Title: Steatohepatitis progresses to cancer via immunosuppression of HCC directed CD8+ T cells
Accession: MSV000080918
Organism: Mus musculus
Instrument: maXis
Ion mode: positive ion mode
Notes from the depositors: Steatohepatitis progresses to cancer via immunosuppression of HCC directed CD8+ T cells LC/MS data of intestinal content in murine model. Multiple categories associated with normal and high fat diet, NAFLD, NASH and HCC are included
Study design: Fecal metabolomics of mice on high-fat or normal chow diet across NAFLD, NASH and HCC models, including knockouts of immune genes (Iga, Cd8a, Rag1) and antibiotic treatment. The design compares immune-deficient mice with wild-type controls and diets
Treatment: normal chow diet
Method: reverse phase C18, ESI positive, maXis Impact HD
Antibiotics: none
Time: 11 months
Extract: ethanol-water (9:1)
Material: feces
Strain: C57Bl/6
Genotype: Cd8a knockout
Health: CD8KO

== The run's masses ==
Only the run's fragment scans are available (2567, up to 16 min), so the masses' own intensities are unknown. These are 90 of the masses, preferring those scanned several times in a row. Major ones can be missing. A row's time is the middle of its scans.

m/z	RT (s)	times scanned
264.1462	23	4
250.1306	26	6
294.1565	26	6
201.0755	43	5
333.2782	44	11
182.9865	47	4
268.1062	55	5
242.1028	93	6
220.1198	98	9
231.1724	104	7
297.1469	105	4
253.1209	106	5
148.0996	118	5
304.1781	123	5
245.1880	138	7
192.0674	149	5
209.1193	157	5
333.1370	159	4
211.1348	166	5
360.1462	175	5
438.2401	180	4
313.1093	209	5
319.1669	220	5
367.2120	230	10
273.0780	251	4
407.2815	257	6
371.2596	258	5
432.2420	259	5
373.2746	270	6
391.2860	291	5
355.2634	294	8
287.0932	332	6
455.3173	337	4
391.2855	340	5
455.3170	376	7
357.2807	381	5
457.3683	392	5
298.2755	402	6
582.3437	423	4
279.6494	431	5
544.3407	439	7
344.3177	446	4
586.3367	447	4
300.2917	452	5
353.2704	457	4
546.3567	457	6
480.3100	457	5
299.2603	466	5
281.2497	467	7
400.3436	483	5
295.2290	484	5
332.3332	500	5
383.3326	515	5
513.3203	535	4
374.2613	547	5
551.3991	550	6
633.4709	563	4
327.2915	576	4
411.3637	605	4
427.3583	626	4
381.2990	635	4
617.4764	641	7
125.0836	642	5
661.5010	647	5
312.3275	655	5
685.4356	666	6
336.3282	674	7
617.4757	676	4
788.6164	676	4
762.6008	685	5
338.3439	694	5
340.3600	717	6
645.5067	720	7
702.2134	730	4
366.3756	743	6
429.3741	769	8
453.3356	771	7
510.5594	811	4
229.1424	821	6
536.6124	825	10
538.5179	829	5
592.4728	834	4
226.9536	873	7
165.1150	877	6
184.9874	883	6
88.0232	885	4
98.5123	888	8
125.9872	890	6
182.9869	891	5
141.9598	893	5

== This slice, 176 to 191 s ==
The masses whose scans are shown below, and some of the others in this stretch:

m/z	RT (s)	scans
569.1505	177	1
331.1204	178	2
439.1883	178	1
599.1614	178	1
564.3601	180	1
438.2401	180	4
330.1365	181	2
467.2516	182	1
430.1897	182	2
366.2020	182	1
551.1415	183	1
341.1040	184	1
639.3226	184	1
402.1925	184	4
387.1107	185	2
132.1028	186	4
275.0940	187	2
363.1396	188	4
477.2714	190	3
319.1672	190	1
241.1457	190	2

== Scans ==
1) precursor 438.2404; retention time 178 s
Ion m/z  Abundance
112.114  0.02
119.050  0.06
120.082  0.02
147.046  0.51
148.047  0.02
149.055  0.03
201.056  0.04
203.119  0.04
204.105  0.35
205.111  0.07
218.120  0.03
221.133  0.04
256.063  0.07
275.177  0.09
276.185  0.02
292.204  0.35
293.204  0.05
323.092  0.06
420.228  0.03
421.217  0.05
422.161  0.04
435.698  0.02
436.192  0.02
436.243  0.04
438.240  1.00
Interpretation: Composition C25H32N3O4+; not identified further. Confidence 1.00.
Peak assignments: 438.240 C25H32N3O4+ (precursor) | 421.217 C25H29N2O4+ (loss of NH3) | 420.228 C25H30N3O3+ (loss of H2O) | 292.204 C16H26N3O2+ (loss of C9H6O2) | 275.177 C16H23N2O2+ (loss of C9H9NO2) | 256.063 C14H10NO4+ (loss of C11H22N2) | 221.133 C17H17+ | 218.120 C13H16NO2+ | 204.105 C12H14NO2+ | 203.119 C12H15N2O+ | 201.056 C12H9O3+ | 149.055 C4H9N2O4+ | 147.046 C9H7O2+ | 120.082 C8H10N+ | 119.050 C8H7O+ | 112.114 C7H14N+

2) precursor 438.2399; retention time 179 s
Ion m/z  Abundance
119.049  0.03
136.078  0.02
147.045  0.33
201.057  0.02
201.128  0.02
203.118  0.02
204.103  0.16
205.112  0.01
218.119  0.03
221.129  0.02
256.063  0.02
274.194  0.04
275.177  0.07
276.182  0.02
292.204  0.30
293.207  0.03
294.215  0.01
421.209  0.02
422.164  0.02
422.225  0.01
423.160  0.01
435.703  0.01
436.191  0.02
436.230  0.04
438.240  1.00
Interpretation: Level 3: C25H31N3O4 | [M+H]+ | Dicoumaroyl Spermidine or isomer | N(CCCCNCCCNC(=O)C=Cc1ccc(O)cc1)C(=O)C=Cc1ccc(O)cc1.
Peak assignments: 438.240 C25H32N3O4+ (precursor) | 292.204 C16H26N3O2+ (loss of C9H6O2) | 275.177 C16H23N2O2+ (loss of C9H9NO2) | 274.194 C16H24N3O+ (loss of C9H8O3) | 221.129 C12H17N2O2+ | 204.103 C12H14NO2+ | 203.118 C12H15N2O+ | 147.045 C9H7O2+ | 119.049 C8H7O+

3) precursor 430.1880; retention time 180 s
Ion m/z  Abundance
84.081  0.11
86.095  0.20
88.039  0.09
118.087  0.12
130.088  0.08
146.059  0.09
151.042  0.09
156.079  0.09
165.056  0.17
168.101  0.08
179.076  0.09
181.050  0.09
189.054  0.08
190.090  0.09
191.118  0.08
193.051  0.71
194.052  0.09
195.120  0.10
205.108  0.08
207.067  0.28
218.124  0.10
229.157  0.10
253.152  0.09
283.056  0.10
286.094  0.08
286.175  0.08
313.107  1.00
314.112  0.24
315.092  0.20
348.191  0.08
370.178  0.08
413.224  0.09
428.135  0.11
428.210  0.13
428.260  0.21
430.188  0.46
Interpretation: Small ions: 118.087 C5H12NO2+, 88.039 C3H6NO2+, 86.095 C5H12N+, 84.081 C5H10N+. Commonly read as 86.095 (leucine or isoleucine immonium), though other structures fit. No formula scored well. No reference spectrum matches.

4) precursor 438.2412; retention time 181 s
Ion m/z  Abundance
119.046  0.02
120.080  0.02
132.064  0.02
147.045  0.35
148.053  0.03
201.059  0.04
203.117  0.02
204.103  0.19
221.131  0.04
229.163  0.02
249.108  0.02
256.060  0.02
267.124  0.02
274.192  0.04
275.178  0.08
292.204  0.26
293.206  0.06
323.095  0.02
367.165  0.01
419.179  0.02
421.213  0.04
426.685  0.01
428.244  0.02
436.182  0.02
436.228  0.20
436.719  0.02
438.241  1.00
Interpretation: Likely Dicoumaroyl Spermidine, O=C(C=Cc1ccc(O)cc1)NCCCCNCCCNC(=O)C=Cc1ccc(O)cc1 or a close isomer (C25H31N3O4, [M+H]+). Confidence 0.76.
Ranked candidates for C25H31N3O4 [M+H]+: Dicoumaroyl Spermidine, O=C(C=Cc1ccc(O)cc1)NCCCCNCCCNC(=O)C=Cc1ccc(O)cc1 (0.50) | O=C1CC(c2ccc(O)cc2)NCCCN(C(=O)C=Cc2ccc(O)cc2)CCCCN1 (0.18) | something else (0.32)
Peak assignments: 438.241 C25H32N3O4+ (precursor) | 421.213 C25H29N2O4+ (loss of NH3) | 367.165 C21H23N2O4+ (loss of C4H9N) | 274.192 C16H24N3O+ (loss of C9H8O3) | 256.060 C14H10NO4+ (loss of C11H22N2) | 221.131 C12H17N2O2+ | 204.103 C12H14NO2+ | 148.053 C7H6N3O+ | 147.045 C9H7O2+ | 120.080 C8H10N+ | 119.046 C3H7N2O3+

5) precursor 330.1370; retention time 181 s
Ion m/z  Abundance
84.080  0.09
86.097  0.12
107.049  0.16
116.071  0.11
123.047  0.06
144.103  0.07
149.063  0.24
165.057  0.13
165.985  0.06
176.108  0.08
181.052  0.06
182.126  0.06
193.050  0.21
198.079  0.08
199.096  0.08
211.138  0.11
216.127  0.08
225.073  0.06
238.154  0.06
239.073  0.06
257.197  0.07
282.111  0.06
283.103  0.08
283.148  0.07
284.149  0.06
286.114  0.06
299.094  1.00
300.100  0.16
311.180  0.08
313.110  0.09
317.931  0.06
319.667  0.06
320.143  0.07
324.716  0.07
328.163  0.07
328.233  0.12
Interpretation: Precursor loses CH5N to 299.094. Small ions: 116.071 C5H10NO2+, 86.097 C5H12N+, 84.080 C5H10N+. Candidate ion formulas, none certain: C15H24NO5S+ 0.21. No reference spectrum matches.

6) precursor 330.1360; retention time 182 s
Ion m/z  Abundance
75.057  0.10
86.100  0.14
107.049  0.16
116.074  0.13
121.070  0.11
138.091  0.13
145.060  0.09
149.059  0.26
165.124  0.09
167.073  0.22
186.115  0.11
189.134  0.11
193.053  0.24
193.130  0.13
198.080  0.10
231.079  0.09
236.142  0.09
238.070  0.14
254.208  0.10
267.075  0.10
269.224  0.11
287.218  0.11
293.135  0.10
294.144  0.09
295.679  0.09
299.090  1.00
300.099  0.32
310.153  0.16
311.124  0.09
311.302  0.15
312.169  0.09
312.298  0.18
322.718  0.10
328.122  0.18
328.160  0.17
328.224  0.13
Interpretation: Candidate ion formulas, none certain: C18H20NO5+ 0.57. Top candidate: [M+H]+ of C18H19NO5. Under C18H20NO5+: assigned product ions: 299.090 C17H15O5+, 238.070 C11H12NO5+, 149.059 C9H9O2+, 138.091 C8H12NO+, 107.049 C7H7O+. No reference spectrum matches.

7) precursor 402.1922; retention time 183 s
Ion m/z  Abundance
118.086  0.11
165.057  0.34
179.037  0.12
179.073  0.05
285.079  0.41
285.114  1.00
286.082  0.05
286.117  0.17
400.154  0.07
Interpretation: Ion formula probably C22H28NO6+. Confidence 0.66.
Peak assignments: 285.114 C17H17O4+ (loss of C5H11NO2) | 285.079 C16H13O5+ (loss of C6H15NO) | 179.073 C10H11O3+ | 165.057 C9H9O3+ | 118.086 C5H12NO2+

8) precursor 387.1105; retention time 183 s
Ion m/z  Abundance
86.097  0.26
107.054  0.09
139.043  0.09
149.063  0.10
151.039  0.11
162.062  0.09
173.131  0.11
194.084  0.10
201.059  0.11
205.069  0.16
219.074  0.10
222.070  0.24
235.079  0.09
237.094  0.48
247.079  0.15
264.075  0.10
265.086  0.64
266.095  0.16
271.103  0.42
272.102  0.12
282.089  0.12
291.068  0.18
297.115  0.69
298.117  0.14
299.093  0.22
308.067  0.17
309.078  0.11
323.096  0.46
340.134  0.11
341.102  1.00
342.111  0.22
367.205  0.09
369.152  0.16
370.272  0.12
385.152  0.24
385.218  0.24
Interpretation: Precursor loses CH2O2 + H2O to 323.096. Small ions: 86.097 C5H12N+. Commonly read as 86.097 (leucine or isoleucine immonium), though other structures fit. No formula scored well. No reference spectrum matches.

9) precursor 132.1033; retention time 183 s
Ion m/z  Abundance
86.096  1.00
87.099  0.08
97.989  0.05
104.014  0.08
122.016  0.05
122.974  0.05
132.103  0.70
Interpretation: Ion C6H14NO2+, likely [M+H]+ of C6H13NO2; structure open. Confidence 0.98. Likely class: Carboxylic acids and derivatives.
Ranked candidates for C6H13NO2 [M+H]+: Leucine, CC(C)CC(N)C(=O)O (0.35) | something else (0.65)
Peak assignments: 132.103 C6H14NO2+ (precursor) | 86.096 C5H12N+ (loss of CH2O2)

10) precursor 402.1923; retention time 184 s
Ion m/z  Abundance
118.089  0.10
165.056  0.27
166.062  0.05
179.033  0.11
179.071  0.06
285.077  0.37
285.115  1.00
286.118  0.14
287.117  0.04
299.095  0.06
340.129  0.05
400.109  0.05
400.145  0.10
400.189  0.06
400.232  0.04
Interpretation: Ion formula probably C22H28NO6+. Confidence 0.66.
Peak assignments: 299.095 C17H15O5+ (loss of C5H13NO) | 285.115 C17H17O4+ (loss of C5H11NO2) | 285.077 C16H13O5+ (loss of C6H15NO) | 179.071 C10H11O3+ | 179.033 C9H7O4+ | 165.056 C9H9O3+ | 118.089 C5H12NO2+

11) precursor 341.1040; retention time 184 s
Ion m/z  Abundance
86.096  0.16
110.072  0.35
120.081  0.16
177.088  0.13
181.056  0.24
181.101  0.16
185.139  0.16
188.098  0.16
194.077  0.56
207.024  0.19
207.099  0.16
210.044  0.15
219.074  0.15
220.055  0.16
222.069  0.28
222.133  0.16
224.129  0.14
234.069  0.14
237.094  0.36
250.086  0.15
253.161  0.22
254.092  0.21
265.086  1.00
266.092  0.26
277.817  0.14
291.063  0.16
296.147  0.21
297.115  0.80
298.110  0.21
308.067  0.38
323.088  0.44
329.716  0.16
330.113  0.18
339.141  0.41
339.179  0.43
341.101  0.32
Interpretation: Precursor loses CO2 to 297.115. Small ions: 86.096 C5H12N+. Commonly read as 86.096 (leucine or isoleucine immonium), though other structures fit. No formula scored well. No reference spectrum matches.

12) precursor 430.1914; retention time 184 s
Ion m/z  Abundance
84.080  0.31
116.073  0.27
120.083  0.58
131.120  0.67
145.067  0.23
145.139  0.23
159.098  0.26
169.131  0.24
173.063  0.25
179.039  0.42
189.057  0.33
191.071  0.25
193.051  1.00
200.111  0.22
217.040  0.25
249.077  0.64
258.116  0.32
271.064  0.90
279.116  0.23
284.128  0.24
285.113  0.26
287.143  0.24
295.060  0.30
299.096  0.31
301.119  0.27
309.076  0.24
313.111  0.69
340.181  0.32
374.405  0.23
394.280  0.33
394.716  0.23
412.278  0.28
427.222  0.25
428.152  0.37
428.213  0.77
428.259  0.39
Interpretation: Ion formula probably C20H29N3NaO6+. Another ion of the same compound would help confirm this. Confidence 0.64.
Peak assignments: 313.111 C18H17O5+ | 299.096 C17H15O5+ | 279.116 C17H15N2O2+ | 193.051 C10H9O4+ | 189.057 C11H9O3+ | 173.063 C11H9O2+ | 169.131 C7H18N2NaO+ | 145.067 C10H9O+ | 131.120 C6H15N2O+ | 120.083 C8H10N+ | 116.073 C5H10NO2+ | 84.080 C5H10N+

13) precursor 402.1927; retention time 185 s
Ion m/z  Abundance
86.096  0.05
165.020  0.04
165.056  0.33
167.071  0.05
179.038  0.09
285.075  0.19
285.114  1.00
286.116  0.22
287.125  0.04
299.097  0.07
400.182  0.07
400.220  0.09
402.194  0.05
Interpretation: Ion formula probably C22H28NO6+. Confidence 0.66.
Peak assignments: 402.194 C22H28NO6+ (precursor) | 285.114 C17H17O4+ (loss of C5H11NO2) | 285.075 C16H13O5+ (loss of C6H15NO) | 167.071 C9H11O3+ | 165.056 C9H9O3+ | 165.020 C8H5O4+ | 86.096 C5H12N+

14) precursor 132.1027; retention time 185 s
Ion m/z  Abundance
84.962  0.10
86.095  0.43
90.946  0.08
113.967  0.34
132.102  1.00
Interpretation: Ion C6H14NO2+, likely [M+H]+ of C6H13NO2; structure open.

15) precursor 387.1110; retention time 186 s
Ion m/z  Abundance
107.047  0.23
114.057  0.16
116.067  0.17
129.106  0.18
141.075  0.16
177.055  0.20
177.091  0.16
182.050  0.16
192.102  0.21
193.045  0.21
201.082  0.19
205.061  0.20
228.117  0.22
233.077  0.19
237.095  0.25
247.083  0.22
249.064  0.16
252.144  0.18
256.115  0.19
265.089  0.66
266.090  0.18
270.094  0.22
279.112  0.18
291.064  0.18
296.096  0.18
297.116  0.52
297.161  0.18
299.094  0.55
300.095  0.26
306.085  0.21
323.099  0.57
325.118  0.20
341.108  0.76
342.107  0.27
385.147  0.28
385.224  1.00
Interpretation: Ion formula probably C20H19O8+. A better scan would help confirm this. Much of the strong signal is not assigned to this ion.

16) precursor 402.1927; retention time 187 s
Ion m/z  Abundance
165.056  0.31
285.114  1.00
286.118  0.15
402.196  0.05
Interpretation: Ion formula probably C22H28NO6+. Confidence 0.66.
Peak assignments: 402.196 C22H28NO6+ (precursor) | 285.114 C17H17O4+ (loss of C5H11NO2) | 165.056 C9H9O3+

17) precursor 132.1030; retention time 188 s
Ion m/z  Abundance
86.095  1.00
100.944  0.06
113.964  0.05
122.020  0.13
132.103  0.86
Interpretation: Tentatively Leucine, CC(C)CC(N)C(=O)O or a related isomer (C6H13NO2, [M+H]+). Confidence 0.60. Likely class: Carboxylic acids and derivatives.
Peak assignments: 132.103 C6H14NO2+ (precursor) | 86.095 C5H12N+ (loss of CH2O2)

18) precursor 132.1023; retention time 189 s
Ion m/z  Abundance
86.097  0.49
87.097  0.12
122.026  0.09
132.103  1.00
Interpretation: Ion C6H14NO2+, likely [M+H]+ of C6H13NO2; structure open. Confidence 0.94. Likely class: Carboxylic acids and derivatives.
Ranked candidates for C6H13NO2 [M+H]+: Isoleucine, CCC(C)C(N)C(=O)O (0.30) | Leucine, CC(C)CC(N)C(=O)O (0.05) | something else (0.65)
Peak assignments: 132.103 C6H14NO2+ (precursor) | 86.097 C5H12N+ (loss of CH2O2)

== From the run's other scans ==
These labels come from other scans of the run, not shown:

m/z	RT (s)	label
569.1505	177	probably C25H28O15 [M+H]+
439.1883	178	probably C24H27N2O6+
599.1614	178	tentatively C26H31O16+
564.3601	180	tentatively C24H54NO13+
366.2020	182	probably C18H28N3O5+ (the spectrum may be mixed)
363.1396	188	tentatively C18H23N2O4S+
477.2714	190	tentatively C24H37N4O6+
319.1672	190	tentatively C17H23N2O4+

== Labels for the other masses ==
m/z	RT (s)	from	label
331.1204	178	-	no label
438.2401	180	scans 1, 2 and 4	likely Dicoumaroyl Spermidine or an isomer, C25H31N3O4 [M+H]+
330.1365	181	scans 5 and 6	no label
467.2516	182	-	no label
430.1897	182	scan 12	tentatively C20H29N3NaO6+
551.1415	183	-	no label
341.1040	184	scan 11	no label
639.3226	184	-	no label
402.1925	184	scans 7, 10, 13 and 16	tentatively C22H28NO6+
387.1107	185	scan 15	tentatively C20H19O8+ (the spectrum may be mixed)
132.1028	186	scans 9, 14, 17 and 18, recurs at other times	tentatively Leucine or an isomer, C6H13NO2 [M+H]+ (perhaps background, or a peak's tail)
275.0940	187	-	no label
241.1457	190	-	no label